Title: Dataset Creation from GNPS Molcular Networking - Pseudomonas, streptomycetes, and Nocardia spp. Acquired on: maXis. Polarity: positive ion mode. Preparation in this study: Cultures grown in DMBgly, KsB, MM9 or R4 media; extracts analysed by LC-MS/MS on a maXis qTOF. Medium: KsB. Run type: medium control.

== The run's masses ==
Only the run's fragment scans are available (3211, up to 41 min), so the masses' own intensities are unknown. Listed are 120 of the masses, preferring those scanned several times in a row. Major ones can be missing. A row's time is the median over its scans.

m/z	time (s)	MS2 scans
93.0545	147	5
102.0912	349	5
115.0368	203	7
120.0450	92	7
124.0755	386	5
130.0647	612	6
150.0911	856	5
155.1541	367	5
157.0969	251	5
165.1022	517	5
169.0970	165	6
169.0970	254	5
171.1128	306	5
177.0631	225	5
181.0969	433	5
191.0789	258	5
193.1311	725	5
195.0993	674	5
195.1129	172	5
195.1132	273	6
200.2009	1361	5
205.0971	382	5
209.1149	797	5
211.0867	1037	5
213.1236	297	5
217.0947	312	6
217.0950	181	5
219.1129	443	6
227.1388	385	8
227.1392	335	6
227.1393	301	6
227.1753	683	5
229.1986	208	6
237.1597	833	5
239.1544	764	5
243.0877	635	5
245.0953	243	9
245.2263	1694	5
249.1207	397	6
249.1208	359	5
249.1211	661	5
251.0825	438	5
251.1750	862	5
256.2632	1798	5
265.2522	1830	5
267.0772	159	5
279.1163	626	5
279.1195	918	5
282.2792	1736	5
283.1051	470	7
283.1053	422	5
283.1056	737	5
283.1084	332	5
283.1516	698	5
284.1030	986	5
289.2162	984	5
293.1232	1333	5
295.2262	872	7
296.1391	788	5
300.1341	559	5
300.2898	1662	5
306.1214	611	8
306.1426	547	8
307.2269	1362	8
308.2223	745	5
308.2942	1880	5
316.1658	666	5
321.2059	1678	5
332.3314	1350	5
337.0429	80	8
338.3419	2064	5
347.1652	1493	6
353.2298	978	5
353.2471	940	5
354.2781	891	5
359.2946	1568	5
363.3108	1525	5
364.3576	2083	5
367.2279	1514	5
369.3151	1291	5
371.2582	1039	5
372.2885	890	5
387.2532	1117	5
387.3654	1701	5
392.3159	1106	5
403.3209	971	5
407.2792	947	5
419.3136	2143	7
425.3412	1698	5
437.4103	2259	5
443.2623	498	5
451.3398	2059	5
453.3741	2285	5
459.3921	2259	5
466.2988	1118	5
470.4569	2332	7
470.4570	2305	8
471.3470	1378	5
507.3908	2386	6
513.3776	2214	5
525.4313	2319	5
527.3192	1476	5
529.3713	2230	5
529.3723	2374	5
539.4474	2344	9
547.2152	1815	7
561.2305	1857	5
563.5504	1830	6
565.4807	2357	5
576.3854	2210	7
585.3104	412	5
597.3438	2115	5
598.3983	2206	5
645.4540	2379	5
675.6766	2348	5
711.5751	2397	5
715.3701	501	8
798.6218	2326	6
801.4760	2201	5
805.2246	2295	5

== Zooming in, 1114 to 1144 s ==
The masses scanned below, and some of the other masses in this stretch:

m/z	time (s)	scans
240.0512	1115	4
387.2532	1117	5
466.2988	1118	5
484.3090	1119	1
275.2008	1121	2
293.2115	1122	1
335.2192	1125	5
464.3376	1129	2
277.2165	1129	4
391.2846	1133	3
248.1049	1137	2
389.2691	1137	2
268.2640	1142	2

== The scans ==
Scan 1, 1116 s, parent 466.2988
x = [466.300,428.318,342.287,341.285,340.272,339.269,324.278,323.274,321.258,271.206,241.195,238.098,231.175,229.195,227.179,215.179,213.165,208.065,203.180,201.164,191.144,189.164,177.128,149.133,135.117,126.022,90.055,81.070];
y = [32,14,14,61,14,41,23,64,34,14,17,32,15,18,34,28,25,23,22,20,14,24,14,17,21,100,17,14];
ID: Composition C26H44NO4S+; not identified further. Class: Steroids and steroid derivatives.
Fragment ions: 81.070: C6H9+ | 90.055: C3H8NO2+ | 126.022: C2H8NO3S+ | 135.117: C10H15+ | 149.133: C11H17+ | 177.128: C12H17O+ | 189.164: C14H21+ | 191.144: C13H19O+ | 201.164: C15H21+ | 203.180: C15H23+ | 208.065: C7H14NO4S+ | 213.165: C16H21+ | 215.179: C16H23+ | 227.179: C17H23+ | 229.195: C17H25+ | 231.175: C16H23O+ | 241.195: C18H25+ | 271.206: C19H27O+ | 321.258: C24H33+ | 323.274: C24H35+ | 339.269: C24H35O+ | 341.285: C24H37O+ | 466.300: precursor

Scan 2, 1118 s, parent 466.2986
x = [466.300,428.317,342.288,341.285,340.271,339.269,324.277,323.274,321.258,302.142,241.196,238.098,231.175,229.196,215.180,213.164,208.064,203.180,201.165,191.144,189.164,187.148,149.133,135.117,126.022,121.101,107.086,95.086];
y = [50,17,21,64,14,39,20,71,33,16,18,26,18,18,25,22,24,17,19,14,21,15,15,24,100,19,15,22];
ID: Composition C26H44NO4S+; not identified further.
Fragment ions: 95.086: C7H11+ | 107.086: C8H11+ | 121.101: C9H13+ | 126.022: C2H8NO3S+ | 135.117: C10H15+ | 149.133: C11H17+ | 187.148: C14H19+ | 189.164: C14H21+ | 191.144: C13H19O+ | 201.165: C15H21+ | 203.180: C15H23+ | 208.064: C7H14NO4S+ | 213.164: C16H21+ | 215.180: C16H23+ | 229.196: C17H25+ | 231.175: C16H23O+ | 241.196: C18H25+ | 302.142: C14H24NO4S+ | 321.258: C24H33+ | 323.274: C24H35+ | 339.269: C24H35O+ | 341.285: C24H37O+ | 466.300: precursor

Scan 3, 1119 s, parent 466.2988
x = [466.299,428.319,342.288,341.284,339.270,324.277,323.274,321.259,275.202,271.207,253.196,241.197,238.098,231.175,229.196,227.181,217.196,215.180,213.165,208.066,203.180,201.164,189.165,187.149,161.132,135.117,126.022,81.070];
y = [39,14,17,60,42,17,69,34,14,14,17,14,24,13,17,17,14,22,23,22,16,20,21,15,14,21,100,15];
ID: Composition C26H44NO4S+; not identified further.
Fragment ions: 81.070: C6H9+ | 126.022: C2H8NO3S+ | 135.117: C10H15+ | 161.132: C12H17+ | 187.149: C14H19+ | 189.165: C14H21+ | 201.164: C15H21+ | 203.180: C15H23+ | 213.165: C16H21+ | 215.180: C16H23+ | 217.196: C16H25+ | 227.181: C17H23+ | 229.196: C17H25+ | 231.175: C16H23O+ | 238.098: C16H14O2+• | 241.197: C18H25+ | 253.196: C19H25+ | 271.207: C19H27O+ | 275.202: C18H27O2+ | 321.259: C24H33+ | 323.274: C24H35+ | 339.270: C24H35O+ | 341.284: C24H37O+ | 466.299: precursor

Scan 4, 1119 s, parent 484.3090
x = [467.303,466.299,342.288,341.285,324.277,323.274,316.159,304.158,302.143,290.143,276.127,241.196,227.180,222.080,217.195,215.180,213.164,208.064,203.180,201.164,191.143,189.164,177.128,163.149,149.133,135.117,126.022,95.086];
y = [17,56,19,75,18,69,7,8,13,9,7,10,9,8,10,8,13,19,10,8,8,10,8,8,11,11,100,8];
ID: Level 2: Taurolithocholic acid | C26H45NO5S | [M+H]+ | CC(CCC(=O)NCCS(=O)(=O)O)C1CCC2C3CCC4CC(O)CCC4(C)C3CCC12C The spectrum does not separate it from CC(CCC(=O)NCCS(=O)(=O)O)C1CCC2C3CCC4CCCCC4(C)C3CC(O)C12C.
Fragment ions: 126.022: C2H8NO3S+ | 135.117: C10H15+ | 149.133: C11H17+ | 163.149: C12H19+ | 177.128: C12H17O+ | 189.164: C14H21+ | 191.143: C13H19O+ | 201.164: C15H21+ | 203.180: C15H23+ | 208.064: C7H14NO4S+ | 213.164: C16H21+ | 215.180: C16H23+ | 217.195: C16H25+ | 222.080: C8H16NO4S+ | 227.180: C17H23+ | 241.196: C18H25+ | 276.127: C12H22NO4S+ | 290.143: C13H24NO4S+ | 302.143: C14H24NO4S+ | 304.158: C14H26NO4S+ | 316.159: C15H26NO4S+ | 323.274: C24H35+ | 341.285: C24H37O+ | 466.299: C26H44NO4S+ loss of H2O

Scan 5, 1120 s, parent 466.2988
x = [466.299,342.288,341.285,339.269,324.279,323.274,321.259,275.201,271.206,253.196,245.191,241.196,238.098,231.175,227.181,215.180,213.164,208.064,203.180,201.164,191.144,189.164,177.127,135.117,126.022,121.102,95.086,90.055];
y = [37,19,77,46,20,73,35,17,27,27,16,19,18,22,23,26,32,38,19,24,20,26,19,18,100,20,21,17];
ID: Comes out with scan 4, and the two masses fit one molecule, C26H45NO5S, as [M+H]+ there and [M+H-H2O]+ here. That would make the ion C26H44NO4S+.
Fragment ions: 90.055: C3H8NO2+ | 95.086: C7H11+ | 121.102: C9H13+ | 126.022: C2H8NO3S+ | 135.117: C10H15+ | 177.127: C12H17O+ | 189.164: C14H21+ | 191.144: C13H19O+ | 201.164: C15H21+ | 203.180: C15H23+ | 208.064: C7H14NO4S+ | 213.164: C16H21+ | 215.180: C16H23+ | 227.181: C17H23+ | 231.175: C16H23O+ | 241.196: C18H25+ | 245.191: C17H25O+ | 253.196: C19H25+ | 271.206: C19H27O+ | 275.201: C18H27O2+ | 321.259: C24H33+ | 323.274: C24H35+ | 339.269: C24H35O+ | 341.285: C24H37O+ | 466.299: precursor

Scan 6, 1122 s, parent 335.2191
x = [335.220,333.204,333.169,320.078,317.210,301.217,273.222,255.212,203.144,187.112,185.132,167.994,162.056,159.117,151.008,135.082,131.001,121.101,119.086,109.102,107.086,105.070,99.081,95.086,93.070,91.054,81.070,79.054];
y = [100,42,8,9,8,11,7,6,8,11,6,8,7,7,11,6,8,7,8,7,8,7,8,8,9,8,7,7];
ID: Tentative composition C18H32NaO4+.

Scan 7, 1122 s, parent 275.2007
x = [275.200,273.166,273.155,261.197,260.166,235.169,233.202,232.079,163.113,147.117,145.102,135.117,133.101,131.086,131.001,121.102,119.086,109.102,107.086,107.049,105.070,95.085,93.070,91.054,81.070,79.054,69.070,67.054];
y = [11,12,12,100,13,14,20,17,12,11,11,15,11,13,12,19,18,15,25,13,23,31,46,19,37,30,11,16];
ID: Composition C18H27O2+; not identified further.
Fragment ions: 67.054: C5H7+ | 69.070: C5H9+ | 79.054: C6H7+ | 81.070: C6H9+ | 91.054: C7H7+ | 93.070: C7H9+ | 95.085: C7H11+ | 105.070: C8H9+ | 107.049: C7H7O+ | 107.086: C8H11+ | 109.102: C8H13+ | 119.086: C9H11+ | 121.102: C9H13+ | 131.086: C10H11+ | 133.101: C10H13+ | 135.117: C10H15+ | 145.102: C11H13+ | 147.117: C11H15+ | 163.113: C11H15O+ | 235.169: C15H23O2+ loss of C3H4 | 275.200: precursor

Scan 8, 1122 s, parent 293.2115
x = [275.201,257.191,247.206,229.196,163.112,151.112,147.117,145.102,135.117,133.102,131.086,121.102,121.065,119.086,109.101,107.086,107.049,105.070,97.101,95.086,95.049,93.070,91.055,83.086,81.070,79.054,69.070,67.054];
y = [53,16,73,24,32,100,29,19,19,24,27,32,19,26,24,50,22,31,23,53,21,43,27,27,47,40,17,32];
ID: Composition C18H29O3+; not identified further.
Fragment ions: 67.054: C5H7+ | 69.070: C5H9+ | 79.054: C6H7+ | 81.070: C6H9+ | 83.086: C6H11+ | 91.055: C7H7+ | 93.070: C7H9+ | 95.049: C6H7O+ | 95.086: C7H11+ | 97.101: C7H13+ | 105.070: C8H9+ | 107.049: C7H7O+ | 107.086: C8H11+ | 109.101: C8H13+ | 119.086: C9H11+ | 121.065: C8H9O+ | 121.102: C9H13+ | 131.086: C10H11+ | 133.102: C10H13+ | 135.117: C10H15+ | 145.102: C11H13+ | 147.117: C11H15+ | 151.112: C10H15O+ | 163.112: C11H15O+ | 229.196: C17H25+ loss of CH2O2 + H2O | 247.206: C17H27O+ loss of CH2O2 | 257.191: C18H25O+ loss of 2 H2O | 275.201: C18H27O2+ loss of H2O

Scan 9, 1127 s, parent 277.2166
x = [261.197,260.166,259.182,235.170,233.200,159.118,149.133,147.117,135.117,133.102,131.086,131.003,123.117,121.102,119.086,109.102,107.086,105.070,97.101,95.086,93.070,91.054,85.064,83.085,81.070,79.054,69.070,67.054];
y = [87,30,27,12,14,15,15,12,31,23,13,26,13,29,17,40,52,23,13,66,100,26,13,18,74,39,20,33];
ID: Composition C18H29O2+; not identified further.
Fragment ions: 67.054: C5H7+ | 69.070: C5H9+ | 79.054: C6H7+ | 81.070: C6H9+ | 83.085: C6H11+ | 85.064: C5H9O+ | 91.054: C7H7+ | 93.070: C7H9+ | 95.086: C7H11+ | 97.101: C7H13+ | 105.070: C8H9+ | 107.086: C8H11+ | 109.102: C8H13+ | 119.086: C9H11+ | 121.102: C9H13+ | 123.117: C9H15+ | 131.086: C10H11+ | 133.102: C10H13+ | 135.117: C10H15+ | 147.117: C11H15+ | 149.133: C11H17+ | 159.118: C12H15+ | 235.170: C15H23O2+ loss of C3H6

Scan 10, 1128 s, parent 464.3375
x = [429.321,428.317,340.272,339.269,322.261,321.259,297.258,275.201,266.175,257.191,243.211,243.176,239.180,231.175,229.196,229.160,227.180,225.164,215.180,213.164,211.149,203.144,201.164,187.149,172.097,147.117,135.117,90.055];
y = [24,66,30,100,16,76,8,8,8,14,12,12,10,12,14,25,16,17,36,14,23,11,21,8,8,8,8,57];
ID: C27H45NO5, seen as [M+H]+. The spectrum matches Ala-DCA, CC(NC(=O)CCC(C)C1CCC2C3CCC4CC(O)CCC4(C)C3CC(O)C12C)C(=O)O (MSI level 2). The spectrum does not separate it from CC(CCC(=O)N(C)CC(=O)O)C1CCC2C3CCC4CC(O)CCC4(C)C3CC(O)C12C.
Fragment ions: 90.055: C3H8NO2+ | 135.117: C10H15+ | 147.117: C11H15+ | 172.097: C8H14NO3+ | 187.149: C14H19+ | 201.164: C15H21+ | 203.144: C14H19O+ | 211.149: C16H19+ | 213.164: C16H21+ | 215.180: C16H23+ | 225.164: C17H21+ | 227.180: C17H23+ | 229.160: C16H21O+ | 229.196: C17H25+ | 231.175: C16H23O+ | 239.180: C18H23+ | 243.176: C17H23O+ | 243.211: C18H27+ | 257.191: C18H25O+ | 297.258: C22H33+ | 321.259: C24H33+ | 339.269: C24H35O+ | 428.317: C27H42NO3+ loss of 2 H2O

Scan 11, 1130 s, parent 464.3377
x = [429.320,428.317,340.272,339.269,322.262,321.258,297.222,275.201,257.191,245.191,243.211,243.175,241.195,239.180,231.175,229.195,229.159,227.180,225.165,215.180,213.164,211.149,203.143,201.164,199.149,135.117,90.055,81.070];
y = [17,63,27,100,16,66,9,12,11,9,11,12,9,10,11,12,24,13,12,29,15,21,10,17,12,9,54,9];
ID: Neutral formula C27H45NO5 ([M+H]+); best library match Ala-DCA, SMILES CC(NC(=O)CCC(C)C1CCC2C3CCC4CC(O)CCC4(C)C3CC(O)C12C)C(=O)O. The isomer CC(CCC(=O)N(C)CC(=O)O)C1CCC2C3CCC4CC(O)CCC4(C)C3CC(O)C12C fits about as well.
Fragment ions: 81.070: C6H9+ | 90.055: C3H8NO2+ | 135.117: C10H15+ | 199.149: C15H19+ | 201.164: C15H21+ | 203.143: C14H19O+ | 211.149: C16H19+ | 213.164: C16H21+ | 215.180: C16H23+ | 225.165: C17H21+ | 227.180: C17H23+ | 229.159: C16H21O+ | 229.195: C17H25+ | 231.175: C16H23O+ | 239.180: C18H23+ | 241.195: C18H25+ | 243.175: C17H23O+ | 243.211: C18H27+ | 257.191: C18H25O+ | 321.258: C24H33+ | 339.269: C24H35O+ | 428.317: C27H42NO3+ loss of 2 H2O

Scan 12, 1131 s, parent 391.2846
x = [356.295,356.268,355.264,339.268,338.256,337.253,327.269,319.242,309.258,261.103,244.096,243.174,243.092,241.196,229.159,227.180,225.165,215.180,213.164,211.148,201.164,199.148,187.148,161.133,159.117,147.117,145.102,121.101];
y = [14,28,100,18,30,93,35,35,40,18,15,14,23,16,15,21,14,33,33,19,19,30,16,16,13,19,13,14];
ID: Composition C24H39O4+; not identified further.
Fragment ions: 121.101: C9H13+ | 145.102: C11H13+ | 147.117: C11H15+ | 159.117: C12H15+ | 161.133: C12H17+ | 187.148: C14H19+ | 199.148: C15H19+ | 201.164: C15H21+ | 211.148: C16H19+ | 213.164: C16H21+ | 215.180: C16H23+ | 227.180: C17H23+ | 229.159: C16H21O+ | 241.196: C18H25+ | 243.174: C17H23O+ | 309.258: C23H33+ | 319.242: C24H31+ | 327.269: C23H35O+ loss of CH2O2 + H2O | 337.253: C24H33O+ loss of 3 H2O | 355.264: C24H35O2+ loss of 2 H2O

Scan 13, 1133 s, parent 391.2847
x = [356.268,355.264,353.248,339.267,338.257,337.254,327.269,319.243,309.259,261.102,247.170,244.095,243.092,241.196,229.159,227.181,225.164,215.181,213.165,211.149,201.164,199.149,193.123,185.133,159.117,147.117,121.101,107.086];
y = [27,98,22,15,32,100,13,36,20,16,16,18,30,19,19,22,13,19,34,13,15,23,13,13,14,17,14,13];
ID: Composition C24H39O4+; not identified further.
Fragment ions: 107.086: C8H11+ | 121.101: C9H13+ | 147.117: C11H15+ | 159.117: C12H15+ | 185.133: C14H17+ | 193.123: C12H17O2+ | 199.149: C15H19+ | 201.164: C15H21+ | 211.149: C16H19+ | 213.165: C16H21+ | 215.181: C16H23+ | 227.181: C17H23+ | 229.159: C16H21O+ | 241.196: C18H25+ | 247.170: C16H23O2+ | 309.259: C23H33+ | 319.243: C24H31+ | 327.269: C23H35O+ loss of CH2O2 + H2O | 337.254: C24H33O+ loss of 3 H2O | 355.264: C24H35O2+ loss of 2 H2O

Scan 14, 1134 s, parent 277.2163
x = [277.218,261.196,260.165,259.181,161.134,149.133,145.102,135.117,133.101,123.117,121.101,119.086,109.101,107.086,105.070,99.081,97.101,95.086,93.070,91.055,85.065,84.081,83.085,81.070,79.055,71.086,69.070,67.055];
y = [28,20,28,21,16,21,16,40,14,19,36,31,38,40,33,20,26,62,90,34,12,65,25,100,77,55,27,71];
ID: Fragments with one fitting formula: 149.133 C11H17+, 145.102 C11H13+, 135.117 C10H15+, 133.101 C10H13+, 123.117 C9H15+, 121.101 C9H13+, 119.086 C9H11+, 109.101 C8H13+, 107.086 C8H11+, 105.070 C8H9+, 99.081 C6H11O+, 97.101 C7H13+, 95.086 C7H11+, 93.070 C7H9+, 91.055 C7H7+, 84.081 C5H10N+, 83.085 C6H11+, 81.070 C6H9+, 79.055 C6H7+, 71.086 C5H11+, 69.070 C5H9+, 67.055 C5H7+. Commonly read as 91.055 (benzyl or tropylium), 84.081 (lysine or pipecolate immonium), though other structures fit.

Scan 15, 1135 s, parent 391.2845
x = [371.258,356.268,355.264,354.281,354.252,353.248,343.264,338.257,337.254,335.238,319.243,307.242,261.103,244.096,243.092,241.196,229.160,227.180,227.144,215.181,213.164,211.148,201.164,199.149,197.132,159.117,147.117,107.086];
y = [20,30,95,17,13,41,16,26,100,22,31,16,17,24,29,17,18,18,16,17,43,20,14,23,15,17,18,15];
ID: C24H39O4+; most likely C24H40O5 as [M+H-H2O]+. No structure assigned. Class: Steroids and steroid derivatives.
Fragment ions: 107.086: C8H11+ | 147.117: C11H15+ | 159.117: C12H15+ | 197.132: C15H17+ | 199.149: C15H19+ | 201.164: C15H21+ | 211.148: C16H19+ | 213.164: C16H21+ | 215.181: C16H23+ | 227.180: C17H23+ | 229.160: C16H21O+ | 241.196: C18H25+ | 307.242: C23H31+ | 319.243: C24H31+ | 337.254: C24H33O+ loss of 3 H2O | 343.264: C23H35O2+ loss of CH4O2 | 355.264: C24H35O2+ loss of 2 H2O
Chance of each structure: Apocholic acid, CC(CCC(=O)O)C1CCC2=C3CCC4CC(O)CCC4(C)C3CC(O)C21C as [M+H]+ (28%) | cholic acid, CC(CCC(=O)O)C1CCC2C3C(O)CC4CC(O)CCC4(C)C3CC(O)C12C as [M+H-H2O]+ (8%) | 3alpha,11beta,12beta-Trihydroxy-5beta-cholan-24-oic Acid, CC(CCC(=O)O)C1CCC2C3CCC4CC(O)CCC4(C)C3C(O)C(O)C12C as [M+H-H2O]+ (4%) | 7alpha-hydroxy-3-oxo-5beta-cholan-24-oate, CC(CCC(=O)O)C1CCC2C3C(O)CC4CC(=O)CCC4(C)C3CCC12C as [M+H]+ (4%) | 7-Ketoisodeoxycholic acid, CC(CCC(=O)O)C1CCC2C3C(=O)CC4CCCCC4(C)C3CC(O)C12C as [M+H]+ (4%) | not listed (52%)

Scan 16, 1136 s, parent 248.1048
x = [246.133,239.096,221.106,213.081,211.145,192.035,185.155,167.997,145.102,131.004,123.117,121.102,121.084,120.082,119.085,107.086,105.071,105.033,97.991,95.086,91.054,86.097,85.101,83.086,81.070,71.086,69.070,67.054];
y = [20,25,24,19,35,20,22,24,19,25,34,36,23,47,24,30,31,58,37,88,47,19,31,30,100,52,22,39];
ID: Mass differences fit C2H8NO4P to 107.086. Fragments with one fitting formula: 145.102 C11H13+, 123.117 C9H15+, 121.102 C9H13+, 120.082 C8H10N+, 119.085 C9H11+, 107.086 C8H11+, 105.071 C8H9+, 95.086 C7H11+, 91.054 C7H7+, 86.097 C5H12N+, 85.101 C6H13+, 83.086 C6H11+, 81.070 C6H9+, 71.086 C5H11+, 69.070 C5H9+, 67.054 C5H7+. Commonly read as 120.082 (phenylalanine immonium), 91.054 (benzyl or tropylium), 86.097 (leucine or isoleucine immonium), though other structures fit. Tentative formulas, best first: C10H19NO4P+, score 0.39.

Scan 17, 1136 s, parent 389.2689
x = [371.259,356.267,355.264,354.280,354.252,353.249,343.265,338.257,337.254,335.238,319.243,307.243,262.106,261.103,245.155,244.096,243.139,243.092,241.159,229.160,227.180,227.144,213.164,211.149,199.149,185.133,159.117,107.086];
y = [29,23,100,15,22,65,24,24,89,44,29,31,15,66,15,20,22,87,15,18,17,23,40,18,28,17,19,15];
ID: C24H37O4+; most likely C24H36O4 as [M+H]+. No structure assigned.
Fragment ions: 107.086: C8H11+ | 159.117: C12H15+ | 185.133: C14H17+ | 199.149: C15H19+ | 211.149: C16H19+ | 213.164: C16H21+ | 227.144: C16H19O+ | 227.180: C17H23+ | 229.160: C16H21O+ | 241.159: C17H21O+ | 243.139: C16H19O2+ | 245.155: C16H21O2+ | 307.243: C23H31+ | 335.238: C24H31O+ loss of 3 H2O | 343.265: C23H35O2+ loss of CH2O2 | 353.249: C24H33O2+ loss of 2 H2O | 371.259: C24H35O3+ loss of H2O
Chance of each structure for C24H36O4 [M+H]+: 3,12-Diketocholanic acid, CC(CCC(=O)O)C1CCC2C3CCC4CC(=O)CCC4(C)C3CC(=O)C12C (35%) | 3alpha-Hydroxy-15-oxo-5beta-chol-8-en-24-oic Acid, CC(CCC(=O)O)C1CC(=O)C2C3=C(CCC21C)C1(C)CCC(O)CC1CC3 (5%) | 9(11),(5beta)-Cholenic acid-3alpha-ol-12-one, CC(CCC(=O)O)C1CCC2C3CCC4CC(O)CCC4(C)C3=CC(=O)C12C (4%) | not listed (56%)

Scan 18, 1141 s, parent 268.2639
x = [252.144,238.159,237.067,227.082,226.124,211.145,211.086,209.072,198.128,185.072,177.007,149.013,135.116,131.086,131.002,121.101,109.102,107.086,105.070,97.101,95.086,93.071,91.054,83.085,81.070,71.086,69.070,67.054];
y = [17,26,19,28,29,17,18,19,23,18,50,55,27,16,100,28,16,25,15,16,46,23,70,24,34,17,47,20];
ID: Fragments with one fitting formula: 109.102 C8H13+, 97.101 C7H13+, 95.086 C7H11+, 83.085 C6H11+, 81.070 C6H9+, 71.086 C5H11+, 69.070 C5H9+, 67.054 C5H7+.

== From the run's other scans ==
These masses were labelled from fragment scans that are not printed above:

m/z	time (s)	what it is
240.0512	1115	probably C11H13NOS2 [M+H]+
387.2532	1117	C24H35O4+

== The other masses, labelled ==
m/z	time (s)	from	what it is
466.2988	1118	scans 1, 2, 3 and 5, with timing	probably [M+H-H2O]+ of the molecule that gives 484.3090 (putatively Taurolithocholic acid or an isomer)
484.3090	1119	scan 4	putatively Taurolithocholic acid or an isomer, C26H45NO5S [M+H]+
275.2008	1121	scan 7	C18H27O2+
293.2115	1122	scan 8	C18H29O3+
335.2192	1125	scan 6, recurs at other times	tentatively C18H32NaO4+ (perhaps background, or a peak's tail)
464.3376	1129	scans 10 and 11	putatively Ala-DCA or an isomer, C27H45NO5 [M+H]+
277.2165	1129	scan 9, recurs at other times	C18H29O2+ (perhaps background, or a peak's tail)
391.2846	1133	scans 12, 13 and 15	probably C24H40O5 [M+H-H2O]+
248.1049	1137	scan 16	unknown
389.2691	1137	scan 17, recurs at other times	probably C24H36O4 [M+H]+ (perhaps background, or a peak's tail)
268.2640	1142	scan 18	unknown

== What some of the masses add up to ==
- At 1119 s, 2 masses probably come from one molecule, putatively Taurolithocholic acid or an isomer (C26H45NO5S): 484.3090 [M+H]+ and 466.2988 [M+H-H2O]+.